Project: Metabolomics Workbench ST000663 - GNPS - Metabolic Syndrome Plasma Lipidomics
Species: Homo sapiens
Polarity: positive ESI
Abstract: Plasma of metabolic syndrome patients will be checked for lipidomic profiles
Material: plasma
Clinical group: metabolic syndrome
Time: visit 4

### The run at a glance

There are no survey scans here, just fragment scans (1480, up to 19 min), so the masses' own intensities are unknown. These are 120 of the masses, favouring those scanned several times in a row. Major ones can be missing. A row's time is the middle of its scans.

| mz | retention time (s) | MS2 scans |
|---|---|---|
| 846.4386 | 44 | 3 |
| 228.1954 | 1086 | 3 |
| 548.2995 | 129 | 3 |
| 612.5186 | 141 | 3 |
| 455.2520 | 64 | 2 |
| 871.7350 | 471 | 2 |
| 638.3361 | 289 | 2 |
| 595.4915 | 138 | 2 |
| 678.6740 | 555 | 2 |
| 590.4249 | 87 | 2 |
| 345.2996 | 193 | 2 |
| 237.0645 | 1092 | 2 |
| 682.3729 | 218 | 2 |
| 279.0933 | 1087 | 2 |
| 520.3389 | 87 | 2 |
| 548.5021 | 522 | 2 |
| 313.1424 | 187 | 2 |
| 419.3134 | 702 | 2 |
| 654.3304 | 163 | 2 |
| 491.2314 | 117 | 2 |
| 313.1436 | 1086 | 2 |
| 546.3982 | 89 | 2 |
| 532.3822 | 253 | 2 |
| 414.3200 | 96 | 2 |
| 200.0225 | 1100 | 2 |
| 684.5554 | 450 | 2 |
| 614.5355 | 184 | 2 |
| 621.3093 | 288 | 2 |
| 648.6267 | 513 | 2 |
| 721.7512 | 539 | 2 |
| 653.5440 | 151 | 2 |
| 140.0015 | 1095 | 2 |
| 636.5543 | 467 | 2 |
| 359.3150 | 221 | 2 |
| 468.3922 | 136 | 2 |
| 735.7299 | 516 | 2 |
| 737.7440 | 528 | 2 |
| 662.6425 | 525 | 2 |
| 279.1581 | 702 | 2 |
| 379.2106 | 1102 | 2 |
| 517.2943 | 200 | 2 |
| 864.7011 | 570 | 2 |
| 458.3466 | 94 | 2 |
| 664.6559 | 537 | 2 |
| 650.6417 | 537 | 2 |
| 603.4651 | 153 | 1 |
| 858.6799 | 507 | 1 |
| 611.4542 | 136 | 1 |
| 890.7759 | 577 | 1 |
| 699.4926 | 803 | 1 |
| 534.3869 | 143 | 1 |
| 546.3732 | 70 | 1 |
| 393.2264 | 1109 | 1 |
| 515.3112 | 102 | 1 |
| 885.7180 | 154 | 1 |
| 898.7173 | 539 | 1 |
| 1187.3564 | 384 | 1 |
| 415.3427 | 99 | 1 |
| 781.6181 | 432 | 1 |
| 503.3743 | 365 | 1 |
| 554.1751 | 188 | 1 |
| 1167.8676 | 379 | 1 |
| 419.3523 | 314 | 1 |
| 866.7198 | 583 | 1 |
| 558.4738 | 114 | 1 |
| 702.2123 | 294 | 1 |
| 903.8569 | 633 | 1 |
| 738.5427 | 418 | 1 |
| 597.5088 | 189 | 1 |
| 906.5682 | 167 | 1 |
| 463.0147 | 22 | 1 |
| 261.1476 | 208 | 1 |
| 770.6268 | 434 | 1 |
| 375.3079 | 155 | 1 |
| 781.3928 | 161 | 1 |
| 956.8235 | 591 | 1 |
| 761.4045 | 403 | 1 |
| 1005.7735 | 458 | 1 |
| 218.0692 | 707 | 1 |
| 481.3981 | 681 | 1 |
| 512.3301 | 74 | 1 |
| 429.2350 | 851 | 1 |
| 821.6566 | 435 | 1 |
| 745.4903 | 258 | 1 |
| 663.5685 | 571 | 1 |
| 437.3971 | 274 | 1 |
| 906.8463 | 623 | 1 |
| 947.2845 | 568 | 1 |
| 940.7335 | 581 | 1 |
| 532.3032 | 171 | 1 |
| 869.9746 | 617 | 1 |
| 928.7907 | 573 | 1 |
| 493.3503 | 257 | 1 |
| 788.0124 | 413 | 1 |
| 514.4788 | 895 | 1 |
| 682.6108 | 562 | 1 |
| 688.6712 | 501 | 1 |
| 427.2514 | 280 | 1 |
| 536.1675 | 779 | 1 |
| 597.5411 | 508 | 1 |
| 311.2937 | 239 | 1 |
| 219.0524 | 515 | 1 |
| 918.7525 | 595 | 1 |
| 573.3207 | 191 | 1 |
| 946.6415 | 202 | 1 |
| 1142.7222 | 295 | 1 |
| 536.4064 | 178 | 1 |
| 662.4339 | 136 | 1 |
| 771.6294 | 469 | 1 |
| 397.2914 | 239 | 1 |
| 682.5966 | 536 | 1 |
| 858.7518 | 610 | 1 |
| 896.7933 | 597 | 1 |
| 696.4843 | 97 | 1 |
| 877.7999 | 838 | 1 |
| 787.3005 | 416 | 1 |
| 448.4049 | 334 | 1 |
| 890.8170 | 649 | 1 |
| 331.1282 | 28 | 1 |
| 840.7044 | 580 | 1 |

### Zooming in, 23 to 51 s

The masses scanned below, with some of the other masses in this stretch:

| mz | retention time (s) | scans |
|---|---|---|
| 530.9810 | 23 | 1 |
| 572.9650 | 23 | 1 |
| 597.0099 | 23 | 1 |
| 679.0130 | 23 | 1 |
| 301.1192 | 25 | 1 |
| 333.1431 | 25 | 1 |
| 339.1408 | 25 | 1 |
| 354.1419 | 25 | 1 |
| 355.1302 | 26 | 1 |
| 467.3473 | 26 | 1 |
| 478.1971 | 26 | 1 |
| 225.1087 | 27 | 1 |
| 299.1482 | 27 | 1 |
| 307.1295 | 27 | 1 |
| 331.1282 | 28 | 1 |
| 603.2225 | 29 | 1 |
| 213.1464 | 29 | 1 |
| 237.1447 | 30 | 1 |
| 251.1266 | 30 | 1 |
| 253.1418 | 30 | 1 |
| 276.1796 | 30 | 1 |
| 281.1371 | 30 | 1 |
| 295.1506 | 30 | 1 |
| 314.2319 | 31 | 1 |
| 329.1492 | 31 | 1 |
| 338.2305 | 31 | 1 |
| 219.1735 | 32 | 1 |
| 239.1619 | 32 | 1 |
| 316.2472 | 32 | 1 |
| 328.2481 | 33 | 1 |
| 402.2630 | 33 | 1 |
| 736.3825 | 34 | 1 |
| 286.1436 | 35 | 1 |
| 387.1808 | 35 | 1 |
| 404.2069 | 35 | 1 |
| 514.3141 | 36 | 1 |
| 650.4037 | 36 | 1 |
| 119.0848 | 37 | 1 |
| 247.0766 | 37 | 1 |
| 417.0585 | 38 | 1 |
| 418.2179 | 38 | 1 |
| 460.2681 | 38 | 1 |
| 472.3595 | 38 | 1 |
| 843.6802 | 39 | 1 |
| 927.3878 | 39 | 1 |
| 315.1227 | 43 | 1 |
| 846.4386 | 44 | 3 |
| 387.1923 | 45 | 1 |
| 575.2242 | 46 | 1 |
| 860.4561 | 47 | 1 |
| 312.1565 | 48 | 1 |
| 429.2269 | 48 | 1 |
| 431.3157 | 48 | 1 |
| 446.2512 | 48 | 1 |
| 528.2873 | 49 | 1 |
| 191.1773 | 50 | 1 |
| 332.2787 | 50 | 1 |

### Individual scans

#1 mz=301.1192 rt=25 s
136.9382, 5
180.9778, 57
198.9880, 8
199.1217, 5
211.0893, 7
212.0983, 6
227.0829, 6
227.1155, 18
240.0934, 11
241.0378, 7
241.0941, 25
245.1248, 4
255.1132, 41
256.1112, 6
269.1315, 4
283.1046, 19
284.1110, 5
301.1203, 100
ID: The ion is C16H17N2O4+. Possibly formed in the source.

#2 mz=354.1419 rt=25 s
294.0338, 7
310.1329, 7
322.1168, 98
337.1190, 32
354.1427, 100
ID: Mass differences fit CH4O to 322.1168. Candidate ion formulas, none certain: C15H26NNaO5P+ 0.76; C17H22F2N3OS+ 0.16. The first would be C15H26NO5P as [M+Na]+. Under C15H26NNaO5P+: fragment formulas: 337.1190 C15H23NaO5P+, 322.1168 C14H22NNaO4P+. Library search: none.

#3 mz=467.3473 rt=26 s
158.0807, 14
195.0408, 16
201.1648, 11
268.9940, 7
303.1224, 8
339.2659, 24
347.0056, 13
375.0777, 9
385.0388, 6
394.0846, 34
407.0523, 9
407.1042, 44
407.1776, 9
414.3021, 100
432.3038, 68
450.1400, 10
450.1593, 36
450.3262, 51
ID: Tentatively Glycoursodeoxycholic acid, CC(CCC(=O)NCC(=O)O)C1CCC2C3C(O)CC4CC(O)CCC4(C)C3CCC12C or a related isomer (C26H43NO5, [M+NH4]+).

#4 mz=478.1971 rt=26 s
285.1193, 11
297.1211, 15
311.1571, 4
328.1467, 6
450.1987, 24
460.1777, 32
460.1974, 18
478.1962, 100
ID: Ion formula probably C26H28N3O6+. A better scan would help confirm this.

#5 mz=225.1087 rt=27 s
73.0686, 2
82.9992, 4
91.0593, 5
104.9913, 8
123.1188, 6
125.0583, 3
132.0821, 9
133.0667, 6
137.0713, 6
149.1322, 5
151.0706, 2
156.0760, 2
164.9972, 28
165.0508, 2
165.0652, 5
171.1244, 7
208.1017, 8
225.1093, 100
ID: Ion formula probably C10H18NaO4+. This spectrum alone may not be enough to confirm it.

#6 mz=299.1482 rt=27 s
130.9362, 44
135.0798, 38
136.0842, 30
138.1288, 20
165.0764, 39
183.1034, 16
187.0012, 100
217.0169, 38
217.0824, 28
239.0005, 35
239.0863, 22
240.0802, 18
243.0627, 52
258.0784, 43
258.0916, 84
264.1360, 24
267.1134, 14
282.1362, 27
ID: By mass alone: 138.1288 C9H16N+. Formula: undetermined. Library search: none.

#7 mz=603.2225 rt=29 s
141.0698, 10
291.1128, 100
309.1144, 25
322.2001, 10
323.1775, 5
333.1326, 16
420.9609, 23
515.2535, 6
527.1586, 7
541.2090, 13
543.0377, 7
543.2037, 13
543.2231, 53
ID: Mass differences fit C2H4O2 to 543.2037. By mass alone: 141.0698 C11H9+. Formula: undetermined. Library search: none.

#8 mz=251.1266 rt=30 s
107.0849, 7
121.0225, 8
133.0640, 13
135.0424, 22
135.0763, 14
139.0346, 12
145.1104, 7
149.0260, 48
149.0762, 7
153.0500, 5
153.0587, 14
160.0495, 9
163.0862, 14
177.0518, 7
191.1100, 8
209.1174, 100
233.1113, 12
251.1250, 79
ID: Mass differences fit C2H2O to 209.1174. By mass alone: 107.0849 C8H11+. Formula: undetermined. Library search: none.

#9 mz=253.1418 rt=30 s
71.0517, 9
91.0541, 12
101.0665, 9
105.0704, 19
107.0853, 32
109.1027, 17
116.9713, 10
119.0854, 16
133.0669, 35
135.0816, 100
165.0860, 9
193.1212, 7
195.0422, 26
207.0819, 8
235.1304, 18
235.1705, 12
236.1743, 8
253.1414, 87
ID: Mass differences fit C6H10O4 to 107.0853. By mass alone: 119.0854 C9H11+, 107.0853 C8H11+, 91.0541 C7H7+. Formula: undetermined. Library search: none.

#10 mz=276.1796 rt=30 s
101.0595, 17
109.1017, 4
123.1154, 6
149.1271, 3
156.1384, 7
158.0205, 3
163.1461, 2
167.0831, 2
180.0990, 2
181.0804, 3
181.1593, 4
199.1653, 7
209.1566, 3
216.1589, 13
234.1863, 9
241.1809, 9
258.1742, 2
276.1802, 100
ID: Ion formula probably C13H26NO5+.

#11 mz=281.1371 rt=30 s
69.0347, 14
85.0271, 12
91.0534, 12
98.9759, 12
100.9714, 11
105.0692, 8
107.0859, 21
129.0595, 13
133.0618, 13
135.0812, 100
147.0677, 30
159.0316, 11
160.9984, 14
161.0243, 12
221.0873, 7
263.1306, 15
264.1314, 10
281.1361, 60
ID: Mass differences fit C6H10O4 to 135.0812. By mass alone: 107.0859 C8H11+. Formula: undetermined. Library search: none.

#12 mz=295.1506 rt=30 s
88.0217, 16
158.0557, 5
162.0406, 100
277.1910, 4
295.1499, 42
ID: Formula: undetermined. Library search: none.

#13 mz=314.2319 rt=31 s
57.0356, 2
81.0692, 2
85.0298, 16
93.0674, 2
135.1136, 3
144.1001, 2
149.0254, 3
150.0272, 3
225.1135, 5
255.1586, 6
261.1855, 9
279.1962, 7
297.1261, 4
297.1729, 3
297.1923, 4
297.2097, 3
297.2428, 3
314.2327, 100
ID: Ion formula probably C17H32NO4+.

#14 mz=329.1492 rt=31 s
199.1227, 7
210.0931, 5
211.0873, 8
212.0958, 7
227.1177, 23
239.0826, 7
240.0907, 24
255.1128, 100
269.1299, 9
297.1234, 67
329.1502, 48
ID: Ion C18H21N2O4+, likely [M+H]+ of C18H20N2O4; structure open. Estimated probability 0.84.
Structure candidates for C18H20N2O4 [M+H]+, most likely first:
- C=CC1=C(C)C(=O)NC1=Cc1[nH]c(C=O)c(CCC(=O)OC)c1C (0.13)
- CCC1=C2CCc3c([nH]c(C=O)c3CCC(=O)OC)C=C2NC1=O (0.06)
- C=CC1=C(C)C(=Cc2[nH]c(C=O)c(CCC(=O)OC)c2C)NC1=O (0.05)
- none of these (0.76)
Fragment ions:
- 199.1227: C13H15N2+
- 211.0873: C13H11N2O+
- 227.1177: C14H15N2O+
- 239.0826: C14H11N2O2+ loss of C4H10O2
- 240.0907: C14H12N2O2+•
- 255.1128: C15H15N2O2+ loss of C3H6O2
- 269.1299: C16H17N2O2+ loss of C2H4O2
- 297.1234: C17H17N2O3+ loss of CH4O
- 329.1502: C18H21N2O4+ precursor

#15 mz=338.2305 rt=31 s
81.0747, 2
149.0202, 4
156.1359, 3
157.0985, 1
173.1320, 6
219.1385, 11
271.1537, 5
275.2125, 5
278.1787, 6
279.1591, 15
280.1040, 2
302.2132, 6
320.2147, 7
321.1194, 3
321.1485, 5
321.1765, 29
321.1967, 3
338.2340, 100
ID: Mass differences fit C3H9N to 279.1591. By mass alone: 173.1320 C13H17+. Formula: undetermined. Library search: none.

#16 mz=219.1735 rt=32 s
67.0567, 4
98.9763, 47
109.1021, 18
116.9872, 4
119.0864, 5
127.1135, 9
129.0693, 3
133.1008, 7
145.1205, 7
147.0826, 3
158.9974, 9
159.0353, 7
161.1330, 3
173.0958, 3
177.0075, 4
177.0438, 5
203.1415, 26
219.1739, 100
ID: Ion formula probably C15H23O+. This spectrum alone may not be enough to confirm it.

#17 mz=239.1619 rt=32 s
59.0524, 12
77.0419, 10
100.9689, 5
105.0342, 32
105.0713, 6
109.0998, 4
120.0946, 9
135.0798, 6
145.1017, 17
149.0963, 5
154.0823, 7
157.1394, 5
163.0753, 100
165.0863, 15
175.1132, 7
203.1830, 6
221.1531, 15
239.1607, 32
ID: Ion formula probably C14H23O3+. This spectrum alone may not be enough to confirm it.

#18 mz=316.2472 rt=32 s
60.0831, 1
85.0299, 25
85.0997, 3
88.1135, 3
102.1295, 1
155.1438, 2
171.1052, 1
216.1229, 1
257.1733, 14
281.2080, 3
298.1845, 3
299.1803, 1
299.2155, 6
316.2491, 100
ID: The ion is C17H34NO4+. A better scan would help confirm this.

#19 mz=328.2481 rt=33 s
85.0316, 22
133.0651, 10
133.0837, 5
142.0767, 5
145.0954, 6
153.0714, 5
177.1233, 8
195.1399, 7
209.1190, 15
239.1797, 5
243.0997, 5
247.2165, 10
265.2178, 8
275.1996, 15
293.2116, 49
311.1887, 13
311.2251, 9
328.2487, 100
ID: Ion formula probably C18H34NO4+.

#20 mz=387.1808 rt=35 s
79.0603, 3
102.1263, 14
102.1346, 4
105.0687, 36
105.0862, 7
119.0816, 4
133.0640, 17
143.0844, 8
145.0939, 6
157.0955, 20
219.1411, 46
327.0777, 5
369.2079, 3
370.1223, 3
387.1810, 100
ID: The ion is C22H27O6+. A better scan would help confirm this.

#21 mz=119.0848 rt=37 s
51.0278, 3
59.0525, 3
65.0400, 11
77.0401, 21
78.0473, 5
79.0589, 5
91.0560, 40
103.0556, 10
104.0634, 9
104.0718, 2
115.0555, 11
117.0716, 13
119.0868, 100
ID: Ion formula probably C9H11+. Possibly formed in the source.

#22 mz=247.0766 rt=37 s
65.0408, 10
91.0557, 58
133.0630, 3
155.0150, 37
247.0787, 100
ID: Ion formula probably C14H15O2S+. A better scan would help confirm this.

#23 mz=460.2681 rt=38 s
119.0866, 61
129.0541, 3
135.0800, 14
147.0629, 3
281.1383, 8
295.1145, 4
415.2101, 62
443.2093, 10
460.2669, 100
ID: Ion formula probably C26H38NO6+. Estimated probability 0.59.
Fragment ions:
- 119.0866: C9H11+
- 129.0541: C6H9O3+
- 135.0800: C9H11O+
- 281.1383: C15H21O5+
- 415.2101: C24H31O6+ loss of C2H7N
- 460.2669: C26H38NO6+ precursor

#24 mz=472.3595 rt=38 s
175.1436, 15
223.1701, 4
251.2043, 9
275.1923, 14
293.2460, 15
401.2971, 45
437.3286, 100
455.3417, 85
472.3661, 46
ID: Ion formula probably C26H50NO6+. A better scan would help confirm this.

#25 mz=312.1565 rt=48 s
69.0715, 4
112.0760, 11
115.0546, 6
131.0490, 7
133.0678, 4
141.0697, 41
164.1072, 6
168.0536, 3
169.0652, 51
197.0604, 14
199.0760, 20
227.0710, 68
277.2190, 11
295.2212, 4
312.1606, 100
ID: [M+H]+ of C19H21NO3, probably Piperettine, O=C(C=CC=CC=Cc1ccc2c(c1)OCO2)N1CCCCC1. Estimated probability 0.71.
Structure candidates for C19H21NO3 [M+H]+, most likely first:
- Piperettine, O=C(C=CC=CC=Cc1ccc2c(c1)OCO2)N1CCCCC1 (0.71)
- none of these (0.29)
Fragment ions:
- 112.0760: C6H10NO+ (piece *C(=O)N1CCCCC1)
- 115.0546: C9H7+
- 131.0490: C9H7O+
- 141.0697: C11H9+
- 164.1072: C10H14NO+ (piece *C=CC=CC(=O)N1CCCCC1)
- 169.0652: C12H9O+
- 197.0604: C13H9O2+
- 199.0760: C13H11O2+ (piece *C=CC=CC=Cc1ccc2c(c1)OCO2)
- 227.0710: C14H11O3+ (piece *C(=O)C=CC=CC=Cc1ccc2c(c1)OCO2)
- 312.1606: C19H22NO3+ precursor

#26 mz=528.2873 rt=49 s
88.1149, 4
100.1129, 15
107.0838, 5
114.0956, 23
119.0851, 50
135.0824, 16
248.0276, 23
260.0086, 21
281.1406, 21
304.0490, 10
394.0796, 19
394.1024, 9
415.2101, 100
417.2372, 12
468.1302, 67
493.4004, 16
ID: By mass alone: 119.0851 C9H11+, 100.1129 C6H14N+. Formula: undetermined. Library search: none.

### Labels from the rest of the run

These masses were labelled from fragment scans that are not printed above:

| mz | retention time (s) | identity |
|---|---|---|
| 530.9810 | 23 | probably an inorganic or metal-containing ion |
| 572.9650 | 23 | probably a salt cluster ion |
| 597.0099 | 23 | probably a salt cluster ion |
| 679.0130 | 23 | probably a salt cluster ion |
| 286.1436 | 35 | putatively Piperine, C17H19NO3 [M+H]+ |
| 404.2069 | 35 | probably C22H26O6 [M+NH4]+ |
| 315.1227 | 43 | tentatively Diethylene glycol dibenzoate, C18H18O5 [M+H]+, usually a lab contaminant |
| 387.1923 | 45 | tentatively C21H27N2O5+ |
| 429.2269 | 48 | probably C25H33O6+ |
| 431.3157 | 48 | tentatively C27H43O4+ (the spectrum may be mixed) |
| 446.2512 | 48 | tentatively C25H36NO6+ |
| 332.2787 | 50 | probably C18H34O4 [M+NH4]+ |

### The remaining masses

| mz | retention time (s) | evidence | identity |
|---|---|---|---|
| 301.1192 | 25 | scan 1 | probably C16H17N2O4+ |
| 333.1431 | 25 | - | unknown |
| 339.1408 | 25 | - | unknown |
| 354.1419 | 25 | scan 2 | unknown |
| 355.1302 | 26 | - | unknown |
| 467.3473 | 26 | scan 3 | tentatively Glycoursodeoxycholic acid or an isomer, C26H43NO5 [M+NH4]+ |
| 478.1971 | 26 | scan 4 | tentatively C26H28N3O6+ |
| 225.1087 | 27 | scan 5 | tentatively C10H18NaO4+ |
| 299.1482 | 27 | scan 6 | unknown |
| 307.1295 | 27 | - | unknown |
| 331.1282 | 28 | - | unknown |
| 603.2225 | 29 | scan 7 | unknown |
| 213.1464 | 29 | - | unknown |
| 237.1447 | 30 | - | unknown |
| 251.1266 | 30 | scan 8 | unknown |
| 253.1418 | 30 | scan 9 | unknown |
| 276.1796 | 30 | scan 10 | tentatively C13H26NO5+ |
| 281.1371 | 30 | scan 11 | unknown |
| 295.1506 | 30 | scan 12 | unknown |
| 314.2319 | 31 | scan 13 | tentatively C17H32NO4+ |
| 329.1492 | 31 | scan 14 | probably C18H20N2O4 [M+H]+ |
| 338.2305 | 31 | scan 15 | unknown |
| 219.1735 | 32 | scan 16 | tentatively C15H23O+ |
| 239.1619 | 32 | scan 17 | tentatively C14H23O3+ |
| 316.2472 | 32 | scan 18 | probably C17H34NO4+ |
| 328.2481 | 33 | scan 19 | tentatively C18H34NO4+ |
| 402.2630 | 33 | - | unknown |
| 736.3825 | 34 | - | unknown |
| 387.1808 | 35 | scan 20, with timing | probably [M+H]+ of the molecule that gives 404.2069 (C22H26O6) |
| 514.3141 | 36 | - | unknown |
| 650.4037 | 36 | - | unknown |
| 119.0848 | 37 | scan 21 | tentatively C9H11+ |
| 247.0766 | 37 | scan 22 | tentatively C14H15O2S+ |
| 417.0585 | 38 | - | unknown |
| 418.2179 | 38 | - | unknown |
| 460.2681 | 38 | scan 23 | tentatively C26H38NO6+ |
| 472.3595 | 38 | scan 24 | tentatively C26H50NO6+ |
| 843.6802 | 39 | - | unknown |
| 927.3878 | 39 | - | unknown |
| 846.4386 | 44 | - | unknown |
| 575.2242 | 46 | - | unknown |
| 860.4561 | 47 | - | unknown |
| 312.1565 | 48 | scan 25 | likely Piperettine, C19H21NO3 [M+H]+ |
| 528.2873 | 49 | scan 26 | unknown |
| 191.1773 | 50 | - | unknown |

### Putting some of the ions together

- At 35 s, 2 masses probably come from one molecule, C22H26O6: 404.2069 [M+NH4]+ and 387.1808 [M+H]+.